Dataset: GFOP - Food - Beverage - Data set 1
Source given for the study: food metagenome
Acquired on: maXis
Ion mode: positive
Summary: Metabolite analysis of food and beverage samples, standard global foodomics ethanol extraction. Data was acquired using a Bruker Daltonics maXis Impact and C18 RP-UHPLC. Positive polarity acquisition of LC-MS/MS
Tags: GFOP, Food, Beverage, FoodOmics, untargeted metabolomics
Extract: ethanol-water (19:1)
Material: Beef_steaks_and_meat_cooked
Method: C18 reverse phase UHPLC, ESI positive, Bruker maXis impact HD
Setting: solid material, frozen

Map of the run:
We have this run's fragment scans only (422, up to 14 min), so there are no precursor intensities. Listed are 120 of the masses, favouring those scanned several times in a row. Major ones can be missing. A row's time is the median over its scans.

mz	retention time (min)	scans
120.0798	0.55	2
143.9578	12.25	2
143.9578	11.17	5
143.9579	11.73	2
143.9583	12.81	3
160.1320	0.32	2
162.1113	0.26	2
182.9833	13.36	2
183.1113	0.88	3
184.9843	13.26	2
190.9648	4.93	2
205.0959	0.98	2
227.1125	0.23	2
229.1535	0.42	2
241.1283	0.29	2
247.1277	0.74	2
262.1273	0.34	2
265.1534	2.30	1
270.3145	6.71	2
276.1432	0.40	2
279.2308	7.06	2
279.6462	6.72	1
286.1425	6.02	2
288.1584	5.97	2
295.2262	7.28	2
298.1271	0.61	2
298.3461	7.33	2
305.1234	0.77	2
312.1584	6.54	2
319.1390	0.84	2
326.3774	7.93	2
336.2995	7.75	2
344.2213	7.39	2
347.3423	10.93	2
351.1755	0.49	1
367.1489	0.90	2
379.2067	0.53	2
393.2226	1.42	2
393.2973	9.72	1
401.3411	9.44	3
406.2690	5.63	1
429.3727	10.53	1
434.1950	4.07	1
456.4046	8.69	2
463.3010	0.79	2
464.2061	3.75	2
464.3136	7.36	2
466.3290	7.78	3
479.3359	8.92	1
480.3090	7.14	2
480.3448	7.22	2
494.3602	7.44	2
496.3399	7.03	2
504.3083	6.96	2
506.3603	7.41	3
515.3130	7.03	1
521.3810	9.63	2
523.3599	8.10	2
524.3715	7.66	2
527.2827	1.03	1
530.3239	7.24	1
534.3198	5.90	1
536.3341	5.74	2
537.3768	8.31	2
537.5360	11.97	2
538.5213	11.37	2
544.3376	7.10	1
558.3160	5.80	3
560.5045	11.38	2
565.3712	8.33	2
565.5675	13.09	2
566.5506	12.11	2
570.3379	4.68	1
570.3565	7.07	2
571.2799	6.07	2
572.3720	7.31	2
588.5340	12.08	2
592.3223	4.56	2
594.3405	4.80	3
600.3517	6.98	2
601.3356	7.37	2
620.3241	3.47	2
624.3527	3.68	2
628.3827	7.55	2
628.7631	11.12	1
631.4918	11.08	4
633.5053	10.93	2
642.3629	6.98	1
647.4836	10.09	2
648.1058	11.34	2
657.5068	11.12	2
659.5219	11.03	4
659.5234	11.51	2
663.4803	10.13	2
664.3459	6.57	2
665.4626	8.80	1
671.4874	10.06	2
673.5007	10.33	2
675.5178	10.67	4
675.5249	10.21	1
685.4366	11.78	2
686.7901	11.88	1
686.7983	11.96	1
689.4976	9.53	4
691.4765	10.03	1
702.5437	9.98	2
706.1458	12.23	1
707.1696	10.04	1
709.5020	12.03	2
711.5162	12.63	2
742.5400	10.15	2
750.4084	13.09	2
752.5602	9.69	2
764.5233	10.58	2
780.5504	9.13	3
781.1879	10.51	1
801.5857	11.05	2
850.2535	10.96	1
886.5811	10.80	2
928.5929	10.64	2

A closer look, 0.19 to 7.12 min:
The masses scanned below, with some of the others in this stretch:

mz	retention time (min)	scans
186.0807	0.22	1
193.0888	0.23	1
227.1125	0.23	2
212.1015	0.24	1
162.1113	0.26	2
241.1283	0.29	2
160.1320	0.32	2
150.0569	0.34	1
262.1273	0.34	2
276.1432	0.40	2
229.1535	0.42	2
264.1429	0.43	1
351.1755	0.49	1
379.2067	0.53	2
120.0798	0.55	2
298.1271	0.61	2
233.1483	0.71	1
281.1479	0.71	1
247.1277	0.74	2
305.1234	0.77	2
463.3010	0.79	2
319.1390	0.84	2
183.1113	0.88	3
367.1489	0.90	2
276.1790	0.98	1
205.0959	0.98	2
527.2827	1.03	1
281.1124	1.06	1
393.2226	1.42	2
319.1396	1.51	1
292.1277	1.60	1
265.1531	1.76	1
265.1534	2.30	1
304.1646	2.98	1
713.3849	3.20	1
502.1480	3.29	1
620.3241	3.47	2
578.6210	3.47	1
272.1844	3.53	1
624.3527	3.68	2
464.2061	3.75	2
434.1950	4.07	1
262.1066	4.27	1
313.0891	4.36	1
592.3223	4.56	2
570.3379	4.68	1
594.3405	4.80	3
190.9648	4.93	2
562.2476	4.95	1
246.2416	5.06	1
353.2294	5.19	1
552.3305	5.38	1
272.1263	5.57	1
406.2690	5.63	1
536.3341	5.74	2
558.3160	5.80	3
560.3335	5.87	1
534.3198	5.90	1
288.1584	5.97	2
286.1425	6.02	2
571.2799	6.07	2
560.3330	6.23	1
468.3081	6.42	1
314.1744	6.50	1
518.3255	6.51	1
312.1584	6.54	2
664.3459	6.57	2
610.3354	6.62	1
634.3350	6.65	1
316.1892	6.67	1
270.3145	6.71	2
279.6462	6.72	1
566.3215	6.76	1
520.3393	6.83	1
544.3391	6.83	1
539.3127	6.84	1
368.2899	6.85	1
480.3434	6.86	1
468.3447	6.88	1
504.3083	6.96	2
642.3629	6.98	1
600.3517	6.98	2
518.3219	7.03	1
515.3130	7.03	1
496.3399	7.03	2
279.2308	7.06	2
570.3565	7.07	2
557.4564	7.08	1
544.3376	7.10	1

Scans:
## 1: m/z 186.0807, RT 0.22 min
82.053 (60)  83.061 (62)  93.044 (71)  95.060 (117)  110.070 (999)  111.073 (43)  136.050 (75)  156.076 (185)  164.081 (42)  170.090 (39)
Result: Fragments with one fitting formula: 95.060 C5H7N2+, 83.061 C4H7N2+. Tentative formulas, best first: C6H12N5S+, score 0.22.

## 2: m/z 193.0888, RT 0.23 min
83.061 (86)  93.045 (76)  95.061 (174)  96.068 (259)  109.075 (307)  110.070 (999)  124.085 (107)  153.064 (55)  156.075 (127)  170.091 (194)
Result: Tentative formulas, best first: C9H10FN4+, score 0.22.

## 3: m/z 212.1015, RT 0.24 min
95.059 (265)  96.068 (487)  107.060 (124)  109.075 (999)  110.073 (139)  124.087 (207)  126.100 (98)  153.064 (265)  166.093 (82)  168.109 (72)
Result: Likely N-Acetyl-3-methylhistidine, CC(=O)NC(Cc1cncn1C)C(=O)O (C9H13N3O3, [M+H]+). (p = 0.78). Class: Carboxylic acids and derivatives.
Peak assignments:
  m/z 95.059 C5H7N2+ (*Cc1cncn1C)
  m/z 107.060 C6H7N2+
  m/z 109.075 C6H9N2+
  m/z 124.087 C6H10N3+ (C3H4O3 lost)
  m/z 126.100 C6H12N3+ (C3H2O3 lost)
  m/z 153.064 C7H9N2O2+ (*C(Cc1cncn1C)C(=O)O)
Ranked candidates for C9H13N3O3 [M+H]+:
  N-Acetyl-3-methylhistidine, CC(=O)NC(Cc1cncn1C)C(=O)O 78%
  N-Acetyl-1-methyl-histidine, CC(=O)NC(Cc1cn(C)cn1)C(=O)O 3%
  none of these 19%

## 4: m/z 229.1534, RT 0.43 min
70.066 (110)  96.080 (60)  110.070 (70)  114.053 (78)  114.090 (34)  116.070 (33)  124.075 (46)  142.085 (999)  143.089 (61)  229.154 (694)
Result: [M]+ of C11H21N2O3; best candidate, uncertain: Tmap, CC(C(=O)N1CCCC1C(=O)[O-])[N+](C)(C)C. (p = 0.68).
Peak assignments:
  m/z 70.066 C4H8N+
  m/z 96.080 C6H10N+
  m/z 114.053 C5H8NO2+
  m/z 124.075 C7H10NO+
  m/z 142.085 C7H12NO2+ (C4H9NO lost)
  m/z 229.154 C11H21N2O3+ (precursor)
Ranked candidates:
  Tmap, CC(C(=O)N1CCCC1C(=O)[O-])[N+](C)(C)C as [M]+ 68%
  C[N+](C)(C)CCC(=O)N1CCCC1C(=O)O as [M]+ (in silico) 3%
  none of these 29%

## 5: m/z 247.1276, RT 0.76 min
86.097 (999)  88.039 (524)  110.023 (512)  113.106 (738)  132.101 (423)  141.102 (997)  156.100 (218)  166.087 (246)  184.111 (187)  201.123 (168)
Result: Tentatively aspartylleucine, CC(C)CC(NC(=O)C(N)CC(=O)O)C(=O)O or a related isomer (C10H18N2O5, [M+H]+). (p = 0.63). Class: Carboxylic acids and derivatives.
Peak assignments:
  m/z 86.097 C5H12N+
  m/z 88.039 C3H6NO2+
  m/z 110.023 C5H4NO2+
  m/z 113.106 C6H13N2+
  m/z 132.101 C6H14NO2+
  m/z 141.102 C7H13N2O+
  m/z 156.100 C8H14NO2+ (C2H5NO3 lost)
  m/z 201.123 C9H17N2O3+ (CH2O2 lost)

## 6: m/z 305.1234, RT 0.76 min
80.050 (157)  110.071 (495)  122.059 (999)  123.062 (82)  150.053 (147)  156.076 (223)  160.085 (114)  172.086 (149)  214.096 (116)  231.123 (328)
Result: C14H17N4O4+; most likely C14H16N4O4 as [M+H]+. No structure assigned. (p = 0.83). Class: Carboxylic acids and derivatives.
Peak assignments:
  m/z 80.050 C5H6N+
  m/z 110.071 C5H8N3+
  m/z 122.059 C7H8NO+
  m/z 150.053 C8H8NO2+
  m/z 156.076 C6H10N3O2+
  m/z 160.085 C9H10N3+
  m/z 172.086 C10H10N3+
  m/z 214.096 C12H12N3O+ (C2H5NO3 lost)
  m/z 231.123 C12H15N4O+ (C2H2O3 lost)
Ranked candidates for C14H16N4O4 [M+H]+:
  O=Cc1cccn1CCC(=O)NC(Cc1cnc[nH]1)C(=O)O (in silico) 14%
  CC(=O)c1cccn1CC(=O)NC(Cc1cnc[nH]1)C(=O)O (in silico) 3%
  none of these 83%

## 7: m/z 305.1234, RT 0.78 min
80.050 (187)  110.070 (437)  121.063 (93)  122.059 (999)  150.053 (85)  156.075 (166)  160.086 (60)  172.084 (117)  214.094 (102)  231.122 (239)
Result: C14H17N4O4+; most likely C14H16N4O4 as [M+H]+. No structure assigned. (p = 0.83). Class: Carboxylic acids and derivatives.
Peak assignments:
  m/z 80.050 C5H6N+
  m/z 110.070 C5H8N3+
  m/z 121.063 C8H9O+
  m/z 122.059 C7H8NO+
  m/z 150.053 C8H8NO2+
  m/z 156.075 C6H10N3O2+
  m/z 160.086 C9H10N3+
  m/z 214.094 C12H12N3O+ (C2H5NO3 lost)
  m/z 231.122 C12H15N4O+ (C2H2O3 lost)
Ranked candidates for C14H16N4O4 [M+H]+:
  O=Cc1cccn1CCC(=O)NC(Cc1cnc[nH]1)C(=O)O (in silico) 14%
  CC(=O)c1cccn1CC(=O)NC(Cc1cnc[nH]1)C(=O)O (in silico) 3%
  none of these 83%

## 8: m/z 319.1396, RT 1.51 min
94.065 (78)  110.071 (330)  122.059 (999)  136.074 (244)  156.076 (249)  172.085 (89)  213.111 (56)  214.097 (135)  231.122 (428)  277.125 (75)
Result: C15H19N4O4+; most likely C15H18N4O4 as [M+H]+. No structure assigned. (p = 0.87). Class: Carboxylic acids and derivatives.
Peak assignments:
  m/z 94.065 C6H8N+
  m/z 110.071 C5H8N3+
  m/z 122.059 C7H8NO+
  m/z 156.076 C6H10N3O2+
  m/z 172.085 C10H10N3+
  m/z 214.097 C12H12N3O+
  m/z 231.122 C12H15N4O+ (C3H4O3 lost)
  m/z 277.125 C13H17N4O3+ (C2H2O lost)
Ranked candidates for C15H18N4O4 [M+H]+:
  CC(=O)c1cccn1CCC(=O)NC(Cc1cnc[nH]1)C(=O)O (in silico) 17%
  none of these 83%

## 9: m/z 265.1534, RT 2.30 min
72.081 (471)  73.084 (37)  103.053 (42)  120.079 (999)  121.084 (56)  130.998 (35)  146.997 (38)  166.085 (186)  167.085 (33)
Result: C14H21N2O3+; most likely C14H20N2O3 as [M+H]+. No structure assigned. (p = 1.00).
Peak assignments:
  m/z 72.081 C4H10N+
  m/z 103.053 C8H7+
  m/z 120.079 C8H10N+
  m/z 166.085 C9H12NO2+ (C5H9NO lost)
Ranked candidates for C14H20N2O3 [M+H]+:
  Valylphenylalanine, CC(C)C(N)C(=O)NC(Cc1ccccc1)C(=O)O 10%
  none of these 90%

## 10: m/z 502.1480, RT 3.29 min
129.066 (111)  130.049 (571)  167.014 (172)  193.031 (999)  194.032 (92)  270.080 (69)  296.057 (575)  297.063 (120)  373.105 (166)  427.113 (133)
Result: Precursor loses C2H5NO2 to 427.113, C5H7NO3 to 373.105.

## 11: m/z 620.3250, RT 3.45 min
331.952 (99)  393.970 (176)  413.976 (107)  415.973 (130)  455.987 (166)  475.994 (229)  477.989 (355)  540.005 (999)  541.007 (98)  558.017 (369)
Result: Ion formula probably C25H46N7O11+. Another ion of the same compound would help confirm this. Much of the strong signal is not assigned to this ion.

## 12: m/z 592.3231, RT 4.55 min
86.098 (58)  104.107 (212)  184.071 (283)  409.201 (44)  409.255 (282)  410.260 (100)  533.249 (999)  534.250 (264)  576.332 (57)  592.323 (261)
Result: A weak lead: LPC 18:1;O3, C26H52NO10P, [M+Na]+. Another ion of the same compound would help confirm this. (p = 0.86).
Peak assignments:
  m/z 104.107 C5H14NO+
  m/z 533.249 C23H43NaO10P+ (C3H9N lost)
  m/z 592.323 C26H52NNaO10P+ (precursor)

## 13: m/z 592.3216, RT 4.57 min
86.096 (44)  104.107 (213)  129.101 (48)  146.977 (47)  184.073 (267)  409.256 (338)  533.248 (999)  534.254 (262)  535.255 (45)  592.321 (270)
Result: A weak lead: LPC 18:1;O3, C26H52NO10P, [M+Na]+. Another ion of the same compound would help confirm this. (p = 0.85).
Peak assignments:
  m/z 86.096 C5H12N+
  m/z 104.107 C5H14NO+
  m/z 533.248 C23H43NaO10P+ (C3H9N lost)
  m/z 592.321 C26H52NNaO10P+ (precursor)

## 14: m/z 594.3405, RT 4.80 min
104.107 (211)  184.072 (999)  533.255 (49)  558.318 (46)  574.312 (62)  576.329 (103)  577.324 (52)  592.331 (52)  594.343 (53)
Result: C28H53NO10P+; most likely C28H52NO10P as [M+H]+. No structure assigned. A better scan would help confirm this. (p = 0.73).
Peak assignments:
  m/z 104.107 C5H14NO+
  m/z 558.318 C28H49NO8P+ (2 H2O lost)
  m/z 576.329 C28H51NO9P+ (H2O lost)
  m/z 594.343 C28H53NO10P+ (precursor)

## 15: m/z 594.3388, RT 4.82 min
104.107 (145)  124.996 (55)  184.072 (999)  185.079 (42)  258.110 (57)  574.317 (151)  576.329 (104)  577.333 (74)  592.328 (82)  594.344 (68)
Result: C28H53NO10P+; most likely C28H52NO10P as [M+H]+. No structure assigned. A better scan would help confirm this. (p = 0.73).
Peak assignments:
  m/z 104.107 C5H14NO+
  m/z 185.079 C9H13O4+
  m/z 576.329 C28H51NO9P+ (H2O lost)

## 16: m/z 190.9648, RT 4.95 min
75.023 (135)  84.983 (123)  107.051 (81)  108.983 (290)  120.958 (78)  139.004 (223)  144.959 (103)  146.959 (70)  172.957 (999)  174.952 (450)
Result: C7H5Cl2O2+; most likely C7H4Cl2O2 as [M+H]+. No structure assigned.

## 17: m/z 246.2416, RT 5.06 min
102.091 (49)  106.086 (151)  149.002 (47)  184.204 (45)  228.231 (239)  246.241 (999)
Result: Composition C14H32NO2+; not identified further. (p = 0.99).
Peak assignments:
  m/z 102.091 C5H12NO+
  m/z 106.086 C4H12NO2+
  m/z 184.204 C12H26N+ (C2H6O2 lost)
  m/z 228.231 C14H30NO+ (H2O lost)
  m/z 246.241 C14H32NO2+ (precursor)

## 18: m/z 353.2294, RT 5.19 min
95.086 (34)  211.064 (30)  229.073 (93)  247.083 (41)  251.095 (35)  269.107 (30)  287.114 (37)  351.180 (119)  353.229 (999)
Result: Ion formula probably C18H34NaO5+. A better scan would help confirm this.

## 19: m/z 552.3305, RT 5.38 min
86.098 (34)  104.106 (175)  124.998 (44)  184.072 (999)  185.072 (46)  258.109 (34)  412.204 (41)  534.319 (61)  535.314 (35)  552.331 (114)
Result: A weak lead: LPC 18:2;O2, C26H50NO9P, [M+H]+. (p = 0.89).
Peak assignments:
  m/z 104.106 C5H14NO+
  m/z 124.998 C2H6O4P+
  m/z 412.204 C17H35NO8P+
  m/z 534.319 C26H49NO8P+ (H2O lost)
  m/z 552.331 C26H51NO9P+ (precursor)

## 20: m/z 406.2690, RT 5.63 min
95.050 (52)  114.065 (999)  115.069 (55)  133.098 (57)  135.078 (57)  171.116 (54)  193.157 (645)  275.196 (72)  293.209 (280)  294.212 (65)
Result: Ion formula probably C22H36N3O4+. Another ion of the same compound would help confirm this. (p = 0.53).
Peak assignments:
  m/z 95.050 C6H7O+
  m/z 114.065 C4H8N3O+
  m/z 133.098 C5H13N2O2+
  m/z 171.116 C13H15+
  m/z 193.157 C13H21O+
  m/z 293.209 C18H29O3+

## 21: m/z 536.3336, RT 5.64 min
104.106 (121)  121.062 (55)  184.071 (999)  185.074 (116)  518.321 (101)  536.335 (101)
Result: A weak lead: LPC 18:2;O, C26H50NO8P, [M+H]+. (p = 0.91).
Peak assignments:
  m/z 104.106 C5H14NO+
  m/z 518.321 C26H49NO7P+ (H2O lost)
  m/z 536.335 C26H51NO8P+ (precursor)

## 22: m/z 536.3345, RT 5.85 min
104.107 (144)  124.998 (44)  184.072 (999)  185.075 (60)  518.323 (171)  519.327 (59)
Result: A weak lead: LPC 18:2;O, C26H50NO8P, [M+H]+. (p = 0.93).
Peak assignments:
  m/z 104.107 C5H14NO+
  m/z 124.998 C2H6O4P+
  m/z 518.323 C26H49NO7P+ (H2O lost)

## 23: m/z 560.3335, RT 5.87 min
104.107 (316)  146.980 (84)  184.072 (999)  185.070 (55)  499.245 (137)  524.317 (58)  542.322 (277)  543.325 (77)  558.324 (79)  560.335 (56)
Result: C28H51NO8P+; most likely C28H50NO8P as [M+H]+. No structure assigned. (p = 0.97).
Peak assignments:
  m/z 104.107 C5H14NO+
  m/z 542.322 C28H49NO7P+ (H2O lost)
  m/z 560.335 C28H51NO8P+ (precursor)

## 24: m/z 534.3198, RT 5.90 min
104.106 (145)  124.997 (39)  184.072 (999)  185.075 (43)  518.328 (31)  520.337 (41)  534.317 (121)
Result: Likely the lipid PC 18:2 (C26H48NO8P, [M+H]+). (p = 0.86).
Peak assignments:
  m/z 104.106 C5H14NO+
  m/z 534.317 C26H49NO8P+ (precursor)

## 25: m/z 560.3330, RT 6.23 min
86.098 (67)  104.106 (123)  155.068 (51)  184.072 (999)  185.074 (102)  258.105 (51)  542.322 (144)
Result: C28H51NO8P+; most likely C28H50NO8P as [M+H]+. No structure assigned. (p = 0.99). Class: Glycerophospholipids.
Peak assignments:
  m/z 104.106 C5H14NO+
  m/z 155.068 C8H11O3+
  m/z 542.322 C28H49NO7P+ (H2O lost)

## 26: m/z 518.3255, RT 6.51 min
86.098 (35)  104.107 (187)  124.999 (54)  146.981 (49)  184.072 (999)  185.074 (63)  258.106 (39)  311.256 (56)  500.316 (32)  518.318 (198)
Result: C26H49NO7P+; most likely C26H48NO7P as [M+H]+. No structure assigned. (p = 0.88). Class: Glycerophospholipids.
Peak assignments:
  m/z 104.107 C5H14NO+
  m/z 124.999 C2H6O4P+
  m/z 311.256 C19H35O3+
  m/z 518.318 C26H49NO7P+ (precursor)

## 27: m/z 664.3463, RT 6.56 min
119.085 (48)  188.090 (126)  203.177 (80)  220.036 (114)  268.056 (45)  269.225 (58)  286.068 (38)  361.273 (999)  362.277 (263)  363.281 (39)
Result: C31H55NO12P+; most likely C31H54NO12P as [M+H]+. No structure assigned. (p = 0.87).
Peak assignments:
  m/z 119.085 C9H11+
  m/z 188.090 C8H14NO4+
  m/z 203.177 C15H23+
  m/z 269.225 C20H29+
  m/z 361.273 C23H37O3+
Ranked candidates for C31H54NO12P [M+H]+:
  CCCCCC=CCC=CCC=CCC=CCCCC(=O)OC(CO)COP(=O)(O)OCCNCC1(O)OCC(O)C(O)C1O (in silico) 15%
  CCCCCC=CCC=CCC=CCC=CCCCC(=O)OCC(O)COP(=O)(O)OCCNCC1(O)OCC(O)C(O)C1O (in silico) 6%
  none of these 79%

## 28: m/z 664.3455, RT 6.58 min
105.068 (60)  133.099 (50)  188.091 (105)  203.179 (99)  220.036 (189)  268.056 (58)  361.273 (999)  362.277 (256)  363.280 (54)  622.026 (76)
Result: C31H55NO12P+; most likely C31H54NO12P as [M+H]+. No structure assigned. (p = 0.88).
Peak assignments:
  m/z 105.068 C8H9+
  m/z 133.099 C10H13+
  m/z 188.091 C8H14NO4+
  m/z 203.179 C15H23+
  m/z 361.273 C23H37O3+
Ranked candidates for C31H54NO12P [M+H]+:
  CCCCCC=CCC=CCC=CCC=CCCCC(=O)OC(CO)COP(=O)(O)OCCNCC1(O)OCC(O)C(O)C1O (in silico) 15%
  CCCCCC=CCC=CCC=CCC=CCCCC(=O)OCC(O)COP(=O)(O)OCCNCC1(O)OCC(O)C(O)C1O (in silico) 6%
  none of these 79%

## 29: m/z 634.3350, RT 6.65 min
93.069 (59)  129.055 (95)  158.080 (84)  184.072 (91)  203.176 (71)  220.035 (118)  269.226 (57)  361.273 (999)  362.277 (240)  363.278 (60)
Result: Ion formula probably C30H53NO11P+. (p = 0.54).
Peak assignments:
  m/z 93.069 C7H9+
  m/z 129.055 C6H9O3+
  m/z 158.080 C7H12NO3+
  m/z 220.035 C7H11NO5P+
  m/z 269.226 C20H29+
  m/z 361.273 C23H37O3+

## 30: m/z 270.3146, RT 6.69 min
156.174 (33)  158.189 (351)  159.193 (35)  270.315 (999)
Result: Likely Dimethyldioctylammonium, CCCCCCCC[N+](C)(C)CCCCCCCC (C18H40N, [M]+). (p = 0.83). Class: Organonitrogen compounds.
Peak assignments:
  m/z 156.174 C10H22N+
  m/z 158.189 C10H24N+
  m/z 270.315 C18H40N+ (precursor)
Ranked candidates for C18H40N [M]+:
  Dimethyldioctylammonium, CCCCCCCC[N+](C)(C)CCCCCCCC 83%
  none of these 17%

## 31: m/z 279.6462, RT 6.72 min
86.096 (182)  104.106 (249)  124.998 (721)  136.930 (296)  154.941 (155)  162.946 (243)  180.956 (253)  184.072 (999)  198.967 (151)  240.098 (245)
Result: No annotation.

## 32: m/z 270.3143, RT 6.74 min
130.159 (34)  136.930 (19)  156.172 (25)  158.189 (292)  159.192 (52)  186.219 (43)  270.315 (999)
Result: Likely Dimethyldioctylammonium, CCCCCCCC[N+](C)(C)CCCCCCCC (C18H40N, [M]+). (p = 0.81). Class: Organonitrogen compounds.
Peak assignments:
  m/z 130.159 C8H20N+
  m/z 156.172 C10H22N+
  m/z 158.189 C10H24N+
  m/z 186.219 C12H28N+ (C6H12 lost)
  m/z 270.315 C18H40N+ (precursor)
Ranked candidates for C18H40N [M]+:
  Dimethyldioctylammonium, CCCCCCCC[N+](C)(C)CCCCCCCC 81%
  none of these 19%

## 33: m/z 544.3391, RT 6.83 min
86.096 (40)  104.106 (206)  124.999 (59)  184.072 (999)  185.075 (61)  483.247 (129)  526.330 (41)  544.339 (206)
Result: Likely the lipid LPC 20:4 (C28H50NO7P, [M+H]+). (p = 0.88).
Peak assignments:
  m/z 104.106 C5H14NO+
  m/z 124.999 C2H6O4P+
  m/z 526.330 C28H49NO6P+ (H2O lost)
  m/z 544.339 C28H51NO7P+ (precursor)

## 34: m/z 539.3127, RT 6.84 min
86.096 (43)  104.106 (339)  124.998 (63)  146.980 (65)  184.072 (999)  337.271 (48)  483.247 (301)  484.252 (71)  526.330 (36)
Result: Precursor loses C4H8 to 483.247. Fragments with one fitting formula: 104.106 C5H14NO+.

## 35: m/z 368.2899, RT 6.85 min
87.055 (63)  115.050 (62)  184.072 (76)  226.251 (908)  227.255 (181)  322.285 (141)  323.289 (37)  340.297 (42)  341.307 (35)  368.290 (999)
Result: Precursor loses CH2O2 to 322.285. Tentative formulas, best first: C20H38N3O3+, score 0.84. Top candidate: [M+H]+ of C20H37N3O3. Under C20H38N3O3+: fragments: 340.297 C19H38N3O2+, 322.285 C19H36N3O+, 226.251 C15H32N+, 115.050 C4H7N2O2+, 87.055 C3H7N2O+.

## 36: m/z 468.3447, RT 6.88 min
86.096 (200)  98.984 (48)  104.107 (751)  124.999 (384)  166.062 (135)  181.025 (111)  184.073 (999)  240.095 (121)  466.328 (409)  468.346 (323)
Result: A weak lead: LPC O-15:0, C23H50NO6P, [M+H]+. (p = 0.61).
Peak assignments:
  m/z 86.096 C5H12N+
  m/z 98.984 H4O4P+
  m/z 104.107 C5H14NO+
  m/z 124.999 C2H6O4P+
  m/z 166.062 C5H13NO3P+
  m/z 240.095 C8H19NO5P+
  m/z 468.346 C23H51NO6P+ (precursor)

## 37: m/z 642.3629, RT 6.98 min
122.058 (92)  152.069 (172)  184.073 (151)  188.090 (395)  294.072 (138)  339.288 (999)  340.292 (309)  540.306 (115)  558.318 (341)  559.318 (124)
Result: Tentative formulas, best first: C36H52NO9+, score 0.20; C29H56NO14+, score 0.10.

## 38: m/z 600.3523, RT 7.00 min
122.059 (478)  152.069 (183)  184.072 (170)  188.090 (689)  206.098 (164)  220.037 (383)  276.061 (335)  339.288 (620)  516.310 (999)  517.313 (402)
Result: Unknown.

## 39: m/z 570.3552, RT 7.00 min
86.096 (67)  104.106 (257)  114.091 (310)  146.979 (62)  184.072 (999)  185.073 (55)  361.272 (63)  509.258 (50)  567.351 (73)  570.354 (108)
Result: C30H53NO7P+; most likely C30H52NO7P as [M+H]+. No structure assigned. (p = 0.78). Class: Glycerophospholipids.
Peak assignments:
  m/z 86.096 C5H12N+
  m/z 104.106 C5H14NO+
  m/z 114.091 C6H12NO+
  m/z 361.272 C23H37O3+
  m/z 570.354 C30H53NO7P+ (precursor)

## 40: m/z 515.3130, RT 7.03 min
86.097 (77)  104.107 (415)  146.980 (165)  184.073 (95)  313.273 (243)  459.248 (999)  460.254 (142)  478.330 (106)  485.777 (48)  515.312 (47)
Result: Precursor loses C4H8 to 459.248. Fragments with one fitting formula: 104.107 C5H14NO+, 86.097 C5H12N+. Tentative formulas, best first: C26H47N2O6S+, score 0.19.

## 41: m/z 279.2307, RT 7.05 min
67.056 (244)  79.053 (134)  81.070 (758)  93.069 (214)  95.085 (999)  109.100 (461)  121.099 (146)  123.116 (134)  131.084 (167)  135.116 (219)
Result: Lipid FA 18:3 (C18H30O2, [M+H]+), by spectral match. (fatty acid).
Peak assignments:
  m/z 79.053 C6H7+
  m/z 81.070 C6H9+
  m/z 93.069 C7H9+
  m/z 95.085 C7H11+
  m/z 109.100 C8H13+
  m/z 121.099 C9H13+
  m/z 123.116 C9H15+
  m/z 131.084 C10H11+
  m/z 135.116 C10H15+

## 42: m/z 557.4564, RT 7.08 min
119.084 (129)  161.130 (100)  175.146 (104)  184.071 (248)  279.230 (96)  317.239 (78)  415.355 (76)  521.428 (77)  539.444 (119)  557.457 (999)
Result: Comes out with scan 41, and the two masses fit one molecule, C18H30O2, as [M+H]+ there and [2M+H]+ here. The ion is then C36H61O4+.
Peak assignments:
  m/z 119.084 C9H11+
  m/z 161.130 C12H17+
  m/z 175.146 C13H19+
  m/z 279.230 C18H31O2+
  m/z 415.355 C28H47O2+
  m/z 521.428 C36H57O2+ (2 H2O lost)
  m/z 539.444 C36H59O3+ (H2O lost)
  m/z 557.457 C36H61O4+ (precursor)

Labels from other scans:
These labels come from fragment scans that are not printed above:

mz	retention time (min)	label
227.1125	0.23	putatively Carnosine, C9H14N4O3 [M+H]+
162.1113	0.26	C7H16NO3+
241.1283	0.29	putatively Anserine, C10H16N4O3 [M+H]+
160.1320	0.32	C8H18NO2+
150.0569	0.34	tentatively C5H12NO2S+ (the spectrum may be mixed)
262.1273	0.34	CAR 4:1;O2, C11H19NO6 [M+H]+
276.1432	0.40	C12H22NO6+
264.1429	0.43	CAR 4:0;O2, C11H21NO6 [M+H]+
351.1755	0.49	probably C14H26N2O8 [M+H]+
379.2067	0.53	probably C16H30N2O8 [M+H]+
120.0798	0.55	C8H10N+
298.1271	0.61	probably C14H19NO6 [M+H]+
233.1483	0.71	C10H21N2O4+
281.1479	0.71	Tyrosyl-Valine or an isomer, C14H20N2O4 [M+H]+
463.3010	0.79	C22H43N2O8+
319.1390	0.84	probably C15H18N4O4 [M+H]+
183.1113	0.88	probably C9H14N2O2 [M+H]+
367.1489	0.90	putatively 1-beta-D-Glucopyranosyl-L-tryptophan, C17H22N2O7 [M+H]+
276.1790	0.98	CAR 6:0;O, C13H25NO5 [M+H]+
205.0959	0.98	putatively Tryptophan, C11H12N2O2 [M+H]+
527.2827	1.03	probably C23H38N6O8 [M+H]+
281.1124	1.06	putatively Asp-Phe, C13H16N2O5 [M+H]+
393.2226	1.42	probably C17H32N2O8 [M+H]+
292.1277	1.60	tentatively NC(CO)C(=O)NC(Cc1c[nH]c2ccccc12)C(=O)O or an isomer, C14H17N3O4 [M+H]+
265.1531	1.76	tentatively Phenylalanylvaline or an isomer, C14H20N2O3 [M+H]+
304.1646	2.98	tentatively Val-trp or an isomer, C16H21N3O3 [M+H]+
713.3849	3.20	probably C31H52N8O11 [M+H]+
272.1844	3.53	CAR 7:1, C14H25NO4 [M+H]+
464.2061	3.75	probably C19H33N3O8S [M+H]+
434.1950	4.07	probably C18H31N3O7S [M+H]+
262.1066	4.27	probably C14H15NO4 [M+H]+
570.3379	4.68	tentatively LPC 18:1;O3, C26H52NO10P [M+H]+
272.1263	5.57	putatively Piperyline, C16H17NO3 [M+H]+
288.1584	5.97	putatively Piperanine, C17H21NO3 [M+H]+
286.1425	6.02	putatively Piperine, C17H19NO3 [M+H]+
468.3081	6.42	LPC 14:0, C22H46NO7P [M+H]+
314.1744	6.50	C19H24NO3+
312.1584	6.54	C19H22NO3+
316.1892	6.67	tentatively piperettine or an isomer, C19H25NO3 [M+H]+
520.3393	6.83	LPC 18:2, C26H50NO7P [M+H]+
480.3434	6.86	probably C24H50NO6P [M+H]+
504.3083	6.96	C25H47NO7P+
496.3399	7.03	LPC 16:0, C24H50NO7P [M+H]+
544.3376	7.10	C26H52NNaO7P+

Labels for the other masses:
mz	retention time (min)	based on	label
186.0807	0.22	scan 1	unlabelled
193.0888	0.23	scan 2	unlabelled
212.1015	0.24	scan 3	likely N-Acetyl-3-methylhistidine, C9H13N3O3 [M+H]+
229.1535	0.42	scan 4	tentatively Tmap, C11H21N2O3 [M]+
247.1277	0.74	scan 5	tentatively aspartylleucine or an isomer, C10H18N2O5 [M+H]+
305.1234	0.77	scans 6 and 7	probably C14H16N4O4 [M+H]+
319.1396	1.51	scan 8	probably C15H18N4O4 [M+H]+
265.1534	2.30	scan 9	probably C14H20N2O3 [M+H]+
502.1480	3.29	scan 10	unlabelled
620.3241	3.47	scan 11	tentatively C25H46N7O11+ (the spectrum may be mixed)
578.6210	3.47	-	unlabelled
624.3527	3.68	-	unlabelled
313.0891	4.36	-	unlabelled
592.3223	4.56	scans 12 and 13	tentatively LPC 18:1;O3, C26H52NO10P [M+Na]+
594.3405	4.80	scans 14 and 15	probably C28H52NO10P [M+H]+
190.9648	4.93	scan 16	probably C7H4Cl2O2 [M+H]+
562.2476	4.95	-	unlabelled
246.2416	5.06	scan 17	C14H32NO2+
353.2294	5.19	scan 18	tentatively C18H34NaO5+
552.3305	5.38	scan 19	tentatively LPC 18:2;O2, C26H50NO9P [M+H]+
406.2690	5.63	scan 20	tentatively C22H36N3O4+
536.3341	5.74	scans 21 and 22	tentatively LPC 18:2;O, C26H50NO8P [M+H]+
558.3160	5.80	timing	probably [M+Na]+ of the molecule that gives 536.3341 (tentatively LPC 18:2;O)
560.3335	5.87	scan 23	probably C28H50NO8P [M+H]+
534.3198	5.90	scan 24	likely PC 18:2, C26H48NO8P [M+H]+
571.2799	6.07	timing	probably [2M+H]+ of the molecule that gives 286.1425 (putatively Piperine)
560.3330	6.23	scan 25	probably C28H50NO8P [M+H]+
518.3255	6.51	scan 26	probably C26H48NO7P [M+H]+
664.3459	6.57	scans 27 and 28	probably C31H54NO12P [M+H]+
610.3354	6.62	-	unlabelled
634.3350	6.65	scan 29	tentatively C30H53NO11P+
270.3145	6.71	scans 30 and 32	likely Dimethyldioctylammonium, C18H40N [M]+, usually a lab contaminant
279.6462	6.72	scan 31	unlabelled
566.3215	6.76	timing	probably [M+Na]+ of the molecule that gives 544.3391 (likely LPC 20:4)
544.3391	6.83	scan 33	likely LPC 20:4, C28H50NO7P [M+H]+
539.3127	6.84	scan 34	unlabelled
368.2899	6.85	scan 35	unlabelled
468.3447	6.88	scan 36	tentatively LPC O-15:0, C23H50NO6P [M+H]+
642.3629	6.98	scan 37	unlabelled
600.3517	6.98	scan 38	unlabelled
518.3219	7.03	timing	probably [M+Na]+ of the molecule that gives 496.3399 (LPC 16:0)
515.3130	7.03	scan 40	unlabelled
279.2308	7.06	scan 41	putatively FA 18:3, C18H30O2 [M+H]+
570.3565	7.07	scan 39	probably C30H52NO7P [M+H]+
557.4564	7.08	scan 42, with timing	probably [2M+H]+ of the molecule that gives 279.2308 (putatively FA 18:3)

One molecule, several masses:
- At 5.74 min, 2 masses probably come from one molecule, tentatively LPC 18:2;O (C26H50NO8P): 536.3341 [M+H]+ and 558.3160 [M+Na]+.
- At 6.02 min, 2 masses probably come from one molecule, putatively Piperine (C17H19NO3): 286.1425 [M+H]+ and 571.2799 [2M+H]+.
- At 6.83 min, 2 masses probably come from one molecule, likely LPC 20:4 (C28H50NO7P): 544.3391 [M+H]+ and 566.3215 [M+Na]+.
- At 7.03 min, 2 masses probably come from one molecule, LPC 16:0 (C24H50NO7P): 496.3399 [M+H]+ and 518.3219 [M+Na]+.
- At 7.06 min, 2 masses probably come from one molecule, putatively FA 18:3 (C18H30O2): 279.2308 [M+H]+ and 557.4564 [2M+H]+.